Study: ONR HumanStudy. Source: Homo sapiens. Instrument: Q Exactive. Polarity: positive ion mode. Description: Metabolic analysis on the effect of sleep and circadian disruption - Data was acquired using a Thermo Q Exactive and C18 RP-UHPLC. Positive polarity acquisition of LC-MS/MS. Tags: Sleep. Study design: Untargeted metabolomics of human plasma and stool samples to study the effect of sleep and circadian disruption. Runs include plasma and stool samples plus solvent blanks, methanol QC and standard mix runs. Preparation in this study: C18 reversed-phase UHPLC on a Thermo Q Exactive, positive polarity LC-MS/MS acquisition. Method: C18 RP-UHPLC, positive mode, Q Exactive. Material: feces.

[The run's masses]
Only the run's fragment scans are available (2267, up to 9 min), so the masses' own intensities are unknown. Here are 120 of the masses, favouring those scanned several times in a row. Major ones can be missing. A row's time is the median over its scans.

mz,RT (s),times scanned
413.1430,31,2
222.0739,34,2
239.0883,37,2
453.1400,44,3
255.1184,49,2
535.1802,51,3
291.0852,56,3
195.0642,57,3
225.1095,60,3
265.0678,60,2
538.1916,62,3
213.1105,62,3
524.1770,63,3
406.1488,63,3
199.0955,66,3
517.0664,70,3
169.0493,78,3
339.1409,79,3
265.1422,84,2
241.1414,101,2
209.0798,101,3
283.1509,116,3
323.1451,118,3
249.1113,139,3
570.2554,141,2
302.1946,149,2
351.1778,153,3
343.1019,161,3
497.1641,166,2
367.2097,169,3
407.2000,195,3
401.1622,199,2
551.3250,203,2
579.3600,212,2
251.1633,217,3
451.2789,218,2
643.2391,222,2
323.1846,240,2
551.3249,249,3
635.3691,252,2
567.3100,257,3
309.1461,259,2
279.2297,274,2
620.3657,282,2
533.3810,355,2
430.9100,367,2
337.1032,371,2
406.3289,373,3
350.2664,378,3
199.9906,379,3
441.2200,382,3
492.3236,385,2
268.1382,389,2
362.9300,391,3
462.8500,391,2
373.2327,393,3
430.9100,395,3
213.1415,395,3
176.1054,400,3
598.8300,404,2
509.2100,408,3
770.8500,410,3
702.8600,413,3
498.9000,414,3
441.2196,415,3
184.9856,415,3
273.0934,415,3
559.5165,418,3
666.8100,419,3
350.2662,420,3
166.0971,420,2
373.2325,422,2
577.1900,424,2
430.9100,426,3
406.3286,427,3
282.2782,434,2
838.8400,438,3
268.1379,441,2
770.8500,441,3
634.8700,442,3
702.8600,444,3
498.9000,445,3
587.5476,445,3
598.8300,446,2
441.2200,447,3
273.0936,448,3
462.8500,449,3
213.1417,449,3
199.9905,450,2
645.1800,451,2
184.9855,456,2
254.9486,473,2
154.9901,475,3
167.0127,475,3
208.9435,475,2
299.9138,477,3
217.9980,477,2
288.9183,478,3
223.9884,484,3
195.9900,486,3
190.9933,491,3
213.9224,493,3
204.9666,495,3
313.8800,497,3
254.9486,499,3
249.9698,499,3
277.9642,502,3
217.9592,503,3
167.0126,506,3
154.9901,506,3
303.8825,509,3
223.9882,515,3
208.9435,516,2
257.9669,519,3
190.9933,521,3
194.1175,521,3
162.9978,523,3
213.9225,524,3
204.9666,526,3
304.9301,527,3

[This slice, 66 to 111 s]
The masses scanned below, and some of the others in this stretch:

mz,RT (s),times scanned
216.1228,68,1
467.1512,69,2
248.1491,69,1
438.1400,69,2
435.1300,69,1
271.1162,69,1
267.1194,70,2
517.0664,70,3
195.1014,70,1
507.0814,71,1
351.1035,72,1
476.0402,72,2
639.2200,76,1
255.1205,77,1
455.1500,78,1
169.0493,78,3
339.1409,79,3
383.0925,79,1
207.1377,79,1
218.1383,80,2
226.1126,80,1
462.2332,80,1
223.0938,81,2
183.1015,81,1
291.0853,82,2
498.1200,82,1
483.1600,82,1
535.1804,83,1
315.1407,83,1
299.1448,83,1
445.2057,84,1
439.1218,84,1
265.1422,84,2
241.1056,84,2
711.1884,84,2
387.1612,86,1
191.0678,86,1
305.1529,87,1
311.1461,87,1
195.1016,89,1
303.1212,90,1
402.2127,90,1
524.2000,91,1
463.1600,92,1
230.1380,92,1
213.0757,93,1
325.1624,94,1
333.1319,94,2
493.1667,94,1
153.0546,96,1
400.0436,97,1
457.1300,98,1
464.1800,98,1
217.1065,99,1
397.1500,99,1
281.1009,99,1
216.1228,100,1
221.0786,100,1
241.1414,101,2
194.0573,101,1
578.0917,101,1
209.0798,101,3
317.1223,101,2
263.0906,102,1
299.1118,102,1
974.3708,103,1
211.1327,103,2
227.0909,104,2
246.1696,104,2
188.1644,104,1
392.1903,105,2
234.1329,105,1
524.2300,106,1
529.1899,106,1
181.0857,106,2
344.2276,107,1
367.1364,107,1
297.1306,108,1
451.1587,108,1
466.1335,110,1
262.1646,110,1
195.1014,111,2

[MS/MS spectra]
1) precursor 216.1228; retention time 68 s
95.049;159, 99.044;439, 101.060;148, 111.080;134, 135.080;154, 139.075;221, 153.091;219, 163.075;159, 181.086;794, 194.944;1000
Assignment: Ion C10H18NO4+, likely [M+NH4]+ of C10H14O4; structure open. Confidence 0.99.
Peaks: 181.086: C10H13O3+ (H2O + NH3 lost) | 163.075: C10H11O2+ (2 H2O + NH3 lost) | 153.091: C9H13O2+ (CH5NO2 lost) | 139.075: C8H11O2+ (C2H7NO2 lost) | 111.080: C7H11O+ (C3H7NO3 lost) | 101.060: C5H9O2+ (C5H9NO2 lost) | 99.044: C5H7O2+ (C5H11NO2 lost) | 95.049: C6H7O+ (C4H11NO3 lost)
Candidates for C10H14O4 [M+NH4]+, with the chance of each: 1-(2-methyl-5-oxooxolan-2-yl)pentane-1,4-dione, CC(=O)CCC(=O)C1(C)CCC(=O)O1 (11%) | CC1C2OC3(C)CC(=O)C1CC3(O)O2 (5%) | not listed (84%)

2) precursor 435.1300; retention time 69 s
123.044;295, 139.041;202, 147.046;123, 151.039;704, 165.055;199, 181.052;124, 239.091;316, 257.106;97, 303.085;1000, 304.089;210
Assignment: Ion C21H23O10+, likely [M+H]+ of C21H22O10; structure open. Confidence 0.85.
Peaks: 303.085: C16H15O6+ (C5H8O4 lost) | 239.091: C12H15O5+ (C9H8O5 lost) | 165.055: C9H9O3+ | 151.039: C8H7O3+ | 123.044: C7H7O2+
Candidates for C21H22O10 [M+H]+, with the chance of each: OCC1OC2(Cc3c(cc(O)c4c3OC(c3ccc(O)c(O)c3)C(O)C4)O2)C(O)C1O (10%) | Oc1ccc(C2Oc3c(c(O)cc4c3CC3(OCC(O)C(O)C3O)O4)CC2O)cc1O (8%) | not listed (82%)

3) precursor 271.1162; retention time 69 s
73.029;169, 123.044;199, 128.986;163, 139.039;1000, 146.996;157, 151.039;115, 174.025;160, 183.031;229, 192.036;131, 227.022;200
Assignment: Low-mass fragments fit 73.029 C3H5O2+. Formula: undetermined. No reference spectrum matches.

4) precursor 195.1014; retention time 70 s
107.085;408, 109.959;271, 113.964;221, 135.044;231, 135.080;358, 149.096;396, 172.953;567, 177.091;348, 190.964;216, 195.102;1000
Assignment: Ion C11H15O3+, likely [M+H]+ of C11H14O3; structure open. Confidence 0.85.
Peaks: 195.102: C11H15O3+ (precursor) | 177.091: C11H13O2+ (H2O lost) | 149.096: C10H13O+ (CH2O2 lost) | 135.044: C8H7O2+ (C3H8O lost) | 107.085: C8H11+ (C3H4O3 lost)

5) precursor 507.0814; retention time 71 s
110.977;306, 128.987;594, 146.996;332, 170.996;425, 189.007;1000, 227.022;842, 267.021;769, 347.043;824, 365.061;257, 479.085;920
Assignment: Likely metal adduct ion. Confidence 0.75.

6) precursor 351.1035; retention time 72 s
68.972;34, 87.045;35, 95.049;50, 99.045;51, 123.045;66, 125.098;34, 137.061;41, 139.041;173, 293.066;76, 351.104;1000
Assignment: Low-mass fragments fit 123.045 C7H7O2+, 99.045 C5H7O2+, 87.045 C4H7O2+. Formula: undetermined. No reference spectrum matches.

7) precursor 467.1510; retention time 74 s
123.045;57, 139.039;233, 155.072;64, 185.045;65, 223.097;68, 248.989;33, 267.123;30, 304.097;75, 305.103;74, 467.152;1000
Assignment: Ion C20H28NaO11+, likely [M+Na]+ of C20H28O11; structure open. This ion alone may not settle the call. Confidence 0.89.
Peaks: 467.152: C20H28NaO11+ (precursor) | 305.103: C16H17O6+ | 267.123: C14H19O5+ | 248.989: C7H5O10+ | 223.097: C12H15O4+ | 185.045: C8H9O5+ | 139.039: C7H7O3+ | 123.045: C7H7O2+

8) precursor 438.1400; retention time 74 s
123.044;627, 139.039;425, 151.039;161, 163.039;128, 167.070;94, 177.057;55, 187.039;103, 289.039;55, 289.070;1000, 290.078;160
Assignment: Ion C20H24NO10+, likely [M+NH4]+ of C20H20O10; structure open. Confidence 0.99.
Peaks: 289.070: C15H13O6+ (C5H11NO4 lost) | 187.039: C11H7O3+ | 167.070: C9H11O3+ | 163.039: C9H7O3+ | 151.039: C8H7O3+ | 139.039: C7H7O3+ | 123.044: C7H7O2+

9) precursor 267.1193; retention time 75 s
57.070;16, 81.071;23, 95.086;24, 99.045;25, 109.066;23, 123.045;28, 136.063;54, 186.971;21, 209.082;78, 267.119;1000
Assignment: Ion formula probably C12H20NaO5+. This scan alone may not settle the call. Confidence 0.78.
Peaks: 267.119: C12H20NaO5+ (precursor) | 123.045: C7H7O2+ | 109.066: C7H9O+ (C5H11NaO4 lost) | 99.045: C5H7O2+ (C7H13NaO3 lost) | 95.086: C7H11+ (C5H9NaO5 lost) | 81.071: C6H9+ (C6H11NaO5 lost) | 57.070: C4H9+

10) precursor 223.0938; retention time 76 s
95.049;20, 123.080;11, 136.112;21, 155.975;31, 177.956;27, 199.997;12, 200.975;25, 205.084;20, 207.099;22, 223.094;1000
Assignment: Ion C10H16NaO4+, likely [M+Na]+ of C10H16O4; structure open.

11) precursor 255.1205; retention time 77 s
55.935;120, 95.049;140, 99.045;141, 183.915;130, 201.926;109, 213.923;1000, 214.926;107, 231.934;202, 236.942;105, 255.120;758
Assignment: Low-mass fragments fit 99.045 C5H7O2+. Formula: undetermined. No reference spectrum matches.

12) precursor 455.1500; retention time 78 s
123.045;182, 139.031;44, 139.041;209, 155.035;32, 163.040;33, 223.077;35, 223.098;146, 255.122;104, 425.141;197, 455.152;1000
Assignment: Ion formula probably C28H23O6+.

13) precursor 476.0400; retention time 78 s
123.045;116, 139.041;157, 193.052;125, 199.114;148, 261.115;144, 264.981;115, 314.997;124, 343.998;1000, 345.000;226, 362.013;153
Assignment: Losses from the precursor: C5H8O4 to 343.998. Formula: undetermined. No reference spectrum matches.

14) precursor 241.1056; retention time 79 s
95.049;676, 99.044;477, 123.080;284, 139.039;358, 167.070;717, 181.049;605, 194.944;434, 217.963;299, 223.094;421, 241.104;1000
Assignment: Losses from the precursor: H2O to 223.094, C6H10O4 to 95.049. Tentative formulas, best first: C12H17O5+ 0.65. Top candidate: [M+H]+ of C12H16O5. Assuming C12H17O5+: assigned ions: 181.049 C9H9O4+, 167.070 C9H11O3+, 139.039 C7H7O3+, 99.044 C5H7O2+, 95.049 C6H7O+. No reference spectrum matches.

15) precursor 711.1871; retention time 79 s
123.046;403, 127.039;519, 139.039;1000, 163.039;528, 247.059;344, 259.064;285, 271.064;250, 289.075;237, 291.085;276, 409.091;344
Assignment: Ion C35H35O16+, likely [M+H]+ of C35H34O16; structure open. Confidence 0.95.
Peaks: 409.091: C22H17O8+ | 291.085: C15H15O6+ | 289.075: C8H17O11+ | 271.064: C8H15O10+ | 259.064: C7H15O10+ | 247.059: C13H11O5+ | 163.039: C9H7O3+ | 139.039: C7H7O3+ | 127.039: C6H7O3+
Candidates for C35H34O16 [M+H]+, with the chance of each: Oc1cc(O)c2c(c1)OC(c1ccc(O)c(O)c1)C(OC1OCC(O)C(O)C1O)C2c1c(O)cc(O)c2c1OC(c1ccc(O)c(O)c1)C(O)C2 (in silico) (16%) | Oc1cc(O)c2c(c1)OC(c1ccc(O)c(O)c1)C(O)C2c1c(OC2OCC(O)C(O)C2O)cc(O)c2c1OC(c1ccc(O)c(O)c1)C(O)C2 (6%) | not listed (78%)

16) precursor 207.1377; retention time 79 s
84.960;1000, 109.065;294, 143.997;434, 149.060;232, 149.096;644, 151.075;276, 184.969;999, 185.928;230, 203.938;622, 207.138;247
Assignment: Losses from the precursor: C4H8 to 151.075. Formula: undetermined. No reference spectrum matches.

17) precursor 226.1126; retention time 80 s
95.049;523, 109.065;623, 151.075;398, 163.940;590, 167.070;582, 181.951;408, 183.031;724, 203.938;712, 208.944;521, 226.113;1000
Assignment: Formula: undetermined. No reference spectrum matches.

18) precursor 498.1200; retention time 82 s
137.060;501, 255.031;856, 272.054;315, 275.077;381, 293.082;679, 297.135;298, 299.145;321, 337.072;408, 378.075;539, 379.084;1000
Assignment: Tentative formulas, best first: C25H24NO8S+ 0.17. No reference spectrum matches.

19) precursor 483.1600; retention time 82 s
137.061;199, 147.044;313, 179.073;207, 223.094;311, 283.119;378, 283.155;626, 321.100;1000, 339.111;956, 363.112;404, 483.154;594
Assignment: Formula: undetermined. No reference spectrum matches.

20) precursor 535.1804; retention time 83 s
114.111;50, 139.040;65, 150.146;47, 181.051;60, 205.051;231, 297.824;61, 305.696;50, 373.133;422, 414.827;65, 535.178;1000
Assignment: Ion C24H32NaO12+, likely [M+Na]+ of C24H32O12; structure open. This scan alone may not settle the call. Confidence 0.87.
Peaks: 535.178: C24H32NaO12+ (precursor) | 373.133: C13H25O12+ (C11H7Na lost) | 205.051: C11H9O4+ | 139.040: C7H7O3+

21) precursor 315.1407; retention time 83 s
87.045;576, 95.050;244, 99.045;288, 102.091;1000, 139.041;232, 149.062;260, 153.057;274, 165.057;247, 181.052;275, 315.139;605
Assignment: Low-mass fragments fit 99.045 C5H7O2+, 95.050 C6H7O+, 87.045 C4H7O2+. Formula: undetermined. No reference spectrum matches.

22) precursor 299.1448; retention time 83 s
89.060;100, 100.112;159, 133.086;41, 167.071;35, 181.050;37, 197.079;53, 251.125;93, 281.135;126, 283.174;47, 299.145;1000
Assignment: Ion C13H24NaO6+, likely [M+Na]+ of C13H24O6; structure open. This scan alone may not settle the call. Confidence 0.84.
Peaks: 299.145: C13H24NaO6+ (precursor) | 281.135: C13H22NaO5+ (H2O lost) | 251.125: C12H20NaO4+ (CH4O2 lost) | 133.086: C6H13O3+ (C7H11NaO3 lost) | 89.060: C4H9O2+

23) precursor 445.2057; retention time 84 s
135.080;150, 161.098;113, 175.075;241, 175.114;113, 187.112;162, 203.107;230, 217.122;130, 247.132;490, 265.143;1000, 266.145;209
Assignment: [M+H]+ of C21H32O10; probably dihydrophaseic acid 4-O-glucoside, CC(C=CC1(O)C2(C)COC1(C)CC(OC1OC(CO)C(O)C(O)C1O)C2)=CC(=O)O or a near isomer. Confidence 0.84.
Peaks: 265.143: C15H21O4+ (C6H12O6 lost) | 247.132: C15H19O3+ (C6H14O7 lost) | 217.122: C14H17O2+ | 203.107: C13H15O2+ | 187.112: C13H15O+ | 175.075: C11H11O2+

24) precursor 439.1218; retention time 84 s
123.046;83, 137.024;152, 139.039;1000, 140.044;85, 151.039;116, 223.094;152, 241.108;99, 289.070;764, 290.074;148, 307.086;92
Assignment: Tentative formulas, best first: C14H24N4O10P+ 0.15. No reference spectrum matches. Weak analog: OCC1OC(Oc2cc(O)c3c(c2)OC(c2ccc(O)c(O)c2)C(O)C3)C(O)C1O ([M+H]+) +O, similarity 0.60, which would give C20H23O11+.

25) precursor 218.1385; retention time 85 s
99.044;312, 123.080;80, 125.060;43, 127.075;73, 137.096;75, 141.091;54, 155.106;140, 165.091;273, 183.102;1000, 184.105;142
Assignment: Appears at about the same time as scan 10, and together they fit one molecule, C10H16O4, as [M+Na]+ there and [M+NH4]+ here. So this ion is probably C10H20NO4+.
Peaks: 183.102: C10H15O3+ (H2O + NH3 lost) | 165.091: C10H13O2+ (2 H2O + NH3 lost) | 155.106: C9H15O2+ (CH5NO2 lost) | 141.091: C8H13O2+ (C2H7NO2 lost) | 137.096: C9H13O+ | 127.075: C7H11O2+ (C3H9NO2 lost) | 125.060: C7H9O2+ | 99.044: C5H7O2+ (C5H13NO2 lost)
Candidates for C10H16O4 [M+NH4]+, with the chance of each: 6,9-dioxo-decanoic acid, CC(=O)CCC(=O)CCCCC(=O)O (18%) | not listed (82%)

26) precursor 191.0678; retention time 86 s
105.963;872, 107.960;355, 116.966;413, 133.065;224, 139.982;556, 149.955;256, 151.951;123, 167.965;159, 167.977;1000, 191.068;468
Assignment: Formula: undetermined. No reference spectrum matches.

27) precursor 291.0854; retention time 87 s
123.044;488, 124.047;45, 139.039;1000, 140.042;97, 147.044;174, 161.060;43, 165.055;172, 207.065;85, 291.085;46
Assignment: Level 2: epicatechin | C15H14O6 | [M+H]+ | Oc1cc(O)c2c(c1)OC(c1ccc(O)c(O)c1)C(O)C2 Could also be 3`,4,4`,5,7-Pentahydroxyflavan (Oc1cc(O)c2c(c1)OC(c1ccc(O)c(O)c1)CC2O).
Peaks: 291.085: C15H15O6+ (precursor) | 207.065: C11H11O4+ (C4H4O2 lost) | 165.055: C9H9O3+ (C6H6O3 lost) | 161.060: C10H9O2+ (C5H6O4 lost) | 147.044: C9H7O2+ (C6H8O4 lost) | 139.039: C7H7O3+ (C8H8O3 lost) | 123.044: C7H7O2+ (C8H8O4 lost)

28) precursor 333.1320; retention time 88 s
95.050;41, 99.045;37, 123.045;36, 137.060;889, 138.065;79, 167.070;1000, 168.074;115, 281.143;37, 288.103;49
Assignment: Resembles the [M+H]+ spectrum of Epiafzelechin Trimethyl Ether (COc1ccc(C2Oc3cc(OC)cc(OC)c3CC2O)cc1, m/z 317.1384); the precursor differs by +O. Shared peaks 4, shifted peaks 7. That gives C18H20O6 ([M+H]+). The link is tentative.
Peaks: 167.070: C9H11O3+ (C9H10O3 lost) | 137.060: C8H9O2+ (C10H12O4 lost) | 95.050: C6H7O+

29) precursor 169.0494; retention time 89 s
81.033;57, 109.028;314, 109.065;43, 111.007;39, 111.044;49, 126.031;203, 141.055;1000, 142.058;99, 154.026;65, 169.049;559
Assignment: Composition C8H9O4+; not identified further. Confidence 1.00.
Peaks: 169.049: C8H9O4+ (precursor) | 141.055: C7H9O3+ (CO lost) | 111.044: C6H7O2+ (C2H2O2 lost) | 109.028: C6H5O2+ (C2H4O2 lost) | 81.033: C5H5O+ (C3H4O3 lost)

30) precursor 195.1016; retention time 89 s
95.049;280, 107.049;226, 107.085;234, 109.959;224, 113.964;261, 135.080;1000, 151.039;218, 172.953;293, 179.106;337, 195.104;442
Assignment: Composition C11H15O3+; not identified further. Confidence 0.99.
Peaks: 195.104: C11H15O3+ (precursor) | 151.039: C8H7O3+ (C3H8 lost) | 107.085: C8H11+ (C3H4O3 lost) | 107.049: C7H7O+ (C4H8O2 lost) | 95.049: C6H7O+ (C5H8O2 lost)

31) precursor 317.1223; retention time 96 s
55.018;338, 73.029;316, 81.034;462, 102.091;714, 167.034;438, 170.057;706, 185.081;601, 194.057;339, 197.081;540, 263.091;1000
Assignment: Composition C14H21O8+; not identified further. Confidence 1.00.
Peaks: 263.091: C14H15O5+ (3 H2O lost) | 197.081: C10H13O4+ (C4H8O4 lost) | 185.081: C9H13O4+ (C5H8O4 lost) | 167.034: C8H7O4+ (C6H14O4 lost) | 81.034: C5H5O+ | 73.029: C3H5O2+ | 55.018: C3H3O+

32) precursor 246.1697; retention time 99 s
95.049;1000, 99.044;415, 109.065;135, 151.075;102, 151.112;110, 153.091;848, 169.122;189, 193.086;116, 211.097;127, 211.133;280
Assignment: Ion C12H24NO4+, likely [M+NH4]+ of C12H20O4; structure open. Confidence 0.96.
Peaks: 211.133: C12H19O3+ (H2O + NH3 lost) | 169.122: C10H17O2+ (C2H7NO2 lost) | 153.091: C9H13O2+ | 151.112: C10H15O+ | 151.075: C9H11O2+ | 109.065: C7H9O+ | 99.044: C5H7O2+ (C7H17NO2 lost) | 95.049: C6H7O+
Candidates for C12H20O4 [M+NH4]+, with the chance of each: CC(=O)CCC(=O)CCCCCCC(=O)O (in silico) (11%) | not listed (89%)

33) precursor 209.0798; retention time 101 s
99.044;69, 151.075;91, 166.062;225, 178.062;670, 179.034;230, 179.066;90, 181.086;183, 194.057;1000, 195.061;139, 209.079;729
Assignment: Composition C11H13O4+; not identified further. Confidence 0.99.
Peaks: 209.079: C11H13O4+ (precursor) | 181.086: C10H13O3+ (CO lost) | 179.034: C9H7O4+ (C2H6 lost) | 151.075: C9H11O2+ (C2H2O2 lost) | 99.044: C5H7O2+ (C6H6O2 lost)

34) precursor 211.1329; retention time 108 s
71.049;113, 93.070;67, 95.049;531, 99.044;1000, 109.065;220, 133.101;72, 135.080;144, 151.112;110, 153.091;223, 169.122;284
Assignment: Comes out with scan 32, and together they fit one molecule, C12H20O4, as [M+NH4]+ there and [M+H-H2O]+ here. That would make the ion C12H19O3+.
Peaks: 169.122: C10H17O2+ (C2H2O lost) | 153.091: C9H13O2+ (C3H6O lost) | 151.112: C10H15O+ (C2H4O2 lost) | 133.101: C10H13+ (C2H6O3 lost) | 109.065: C7H9O+ (C5H10O2 lost) | 99.044: C5H7O2+ (C7H12O lost) | 95.049: C6H7O+ (C6H12O2 lost) | 93.070: C7H9+ (C5H10O3 lost) | 71.049: C4H7O+ (C8H12O2 lost)

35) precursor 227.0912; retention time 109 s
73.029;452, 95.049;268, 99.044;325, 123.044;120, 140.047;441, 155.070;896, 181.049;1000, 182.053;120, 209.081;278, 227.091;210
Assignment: Composition C11H15O5+; not identified further. Confidence 1.00. Class: Organooxygen compounds.
Peaks: 227.091: C11H15O5+ (precursor) | 209.081: C11H13O4+ (H2O lost) | 181.049: C9H9O4+ (C2H6O lost) | 155.070: C8H11O3+ (C3H4O2 lost) | 123.044: C7H7O2+ (C4H8O3 lost) | 99.044: C5H7O2+ (C6H8O3 lost) | 95.049: C6H7O+ (C5H8O4 lost) | 73.029: C3H5O2+ (C8H10O3 lost)

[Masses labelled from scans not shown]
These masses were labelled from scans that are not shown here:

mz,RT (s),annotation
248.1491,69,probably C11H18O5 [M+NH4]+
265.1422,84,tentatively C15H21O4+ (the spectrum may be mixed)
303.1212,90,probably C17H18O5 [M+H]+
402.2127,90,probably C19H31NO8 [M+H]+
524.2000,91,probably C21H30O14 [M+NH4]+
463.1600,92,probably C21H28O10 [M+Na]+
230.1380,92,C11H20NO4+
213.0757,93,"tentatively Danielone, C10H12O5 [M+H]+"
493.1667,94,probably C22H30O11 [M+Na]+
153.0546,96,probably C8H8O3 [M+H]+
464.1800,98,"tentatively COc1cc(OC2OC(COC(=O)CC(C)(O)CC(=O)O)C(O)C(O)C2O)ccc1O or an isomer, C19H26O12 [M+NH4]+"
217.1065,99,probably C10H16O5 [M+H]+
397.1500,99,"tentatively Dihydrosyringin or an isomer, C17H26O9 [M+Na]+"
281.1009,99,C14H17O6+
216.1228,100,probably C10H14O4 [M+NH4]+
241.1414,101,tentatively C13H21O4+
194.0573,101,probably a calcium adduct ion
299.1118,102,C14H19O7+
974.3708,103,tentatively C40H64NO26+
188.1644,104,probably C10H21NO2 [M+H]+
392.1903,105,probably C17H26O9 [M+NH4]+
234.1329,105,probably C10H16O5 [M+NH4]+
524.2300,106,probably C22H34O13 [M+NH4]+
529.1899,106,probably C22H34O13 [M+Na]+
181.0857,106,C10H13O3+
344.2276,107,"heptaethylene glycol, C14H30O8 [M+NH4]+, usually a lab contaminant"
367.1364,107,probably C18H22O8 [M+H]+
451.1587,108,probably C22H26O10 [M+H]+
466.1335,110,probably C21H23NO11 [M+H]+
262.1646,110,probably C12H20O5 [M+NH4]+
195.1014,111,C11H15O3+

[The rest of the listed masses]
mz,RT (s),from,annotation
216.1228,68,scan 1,probably C10H14O4 [M+NH4]+
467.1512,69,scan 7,probably C20H28O11 [M+Na]+
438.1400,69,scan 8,probably C20H20O10 [M+NH4]+
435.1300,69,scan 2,probably C21H22O10 [M+H]+
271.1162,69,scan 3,unknown
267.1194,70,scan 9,tentatively C12H20NaO5+
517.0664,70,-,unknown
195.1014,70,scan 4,probably C11H14O3 [M+H]+
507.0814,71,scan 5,probably a metal adduct ion
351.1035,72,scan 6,unknown
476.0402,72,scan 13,unknown
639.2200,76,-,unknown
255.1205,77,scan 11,unknown
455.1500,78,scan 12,tentatively C28H23O6+
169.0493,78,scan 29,C8H9O4+
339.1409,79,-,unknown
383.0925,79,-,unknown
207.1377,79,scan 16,unknown
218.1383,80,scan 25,probably C10H16O4 [M+NH4]+
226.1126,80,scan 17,unknown
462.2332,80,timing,probably [M+NH4]+ of the molecule that gives 445.2057 (likely dihydrophaseic acid 4-O-glucoside or an isomer)
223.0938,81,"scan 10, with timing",probably [M+Na]+ of the molecule that gives 218.1383 (C10H16O4)
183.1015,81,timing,probably [M+H-H2O]+ of the molecule that gives 218.1383 (C10H16O4)
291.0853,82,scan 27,"putatively epicatechin or an isomer, C15H14O6 [M+H]+"
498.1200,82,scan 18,unknown
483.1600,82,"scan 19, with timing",probably [M+K]+ of the molecule that gives 445.2057 (likely dihydrophaseic acid 4-O-glucoside or an isomer)
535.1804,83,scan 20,probably C24H32O12 [M+Na]+
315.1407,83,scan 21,unknown
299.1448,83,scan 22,probably C13H24O6 [M+Na]+
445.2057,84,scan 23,"likely dihydrophaseic acid 4-O-glucoside or an isomer, C21H32O10 [M+H]+"
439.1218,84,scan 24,unknown
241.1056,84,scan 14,unknown
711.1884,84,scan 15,probably C35H34O16 [M+H]+
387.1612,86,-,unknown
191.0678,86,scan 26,unknown
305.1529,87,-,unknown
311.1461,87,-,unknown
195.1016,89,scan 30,C11H15O3+
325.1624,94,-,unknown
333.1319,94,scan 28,probably C18H20O6 [M+H]+
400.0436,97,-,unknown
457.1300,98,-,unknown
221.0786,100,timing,probably [M+Na]+ of the molecule that gives 216.1228 (C10H14O4)
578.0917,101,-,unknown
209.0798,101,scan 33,C11H13O4+
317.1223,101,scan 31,C14H21O8+
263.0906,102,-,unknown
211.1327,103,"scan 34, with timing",probably [M+H-H2O]+ of the molecule that gives 246.1696 (C12H20O4)
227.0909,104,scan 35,C11H15O5+
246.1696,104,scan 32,probably C12H20O4 [M+NH4]+
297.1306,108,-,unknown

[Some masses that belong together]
- At 80 s, 3 masses probably come from one molecule, C10H16O4: 218.1383 [M+NH4]+, 223.0938 [M+Na]+ and 183.1015 [M+H-H2O]+.
- At 84 s, 3 masses probably come from one molecule, likely dihydrophaseic acid 4-O-glucoside or an isomer (C21H32O10): 445.2057 [M+H]+, 462.2332 [M+NH4]+ and 483.1600 [M+K]+.
- At 100 s, 2 masses probably come from one molecule, C10H14O4: 216.1228 [M+NH4]+ and 221.0786 [M+Na]+.
- At 104 s, 2 masses probably come from one molecule, C12H20O4: 246.1696 [M+NH4]+ and 211.1327 [M+H-H2O]+.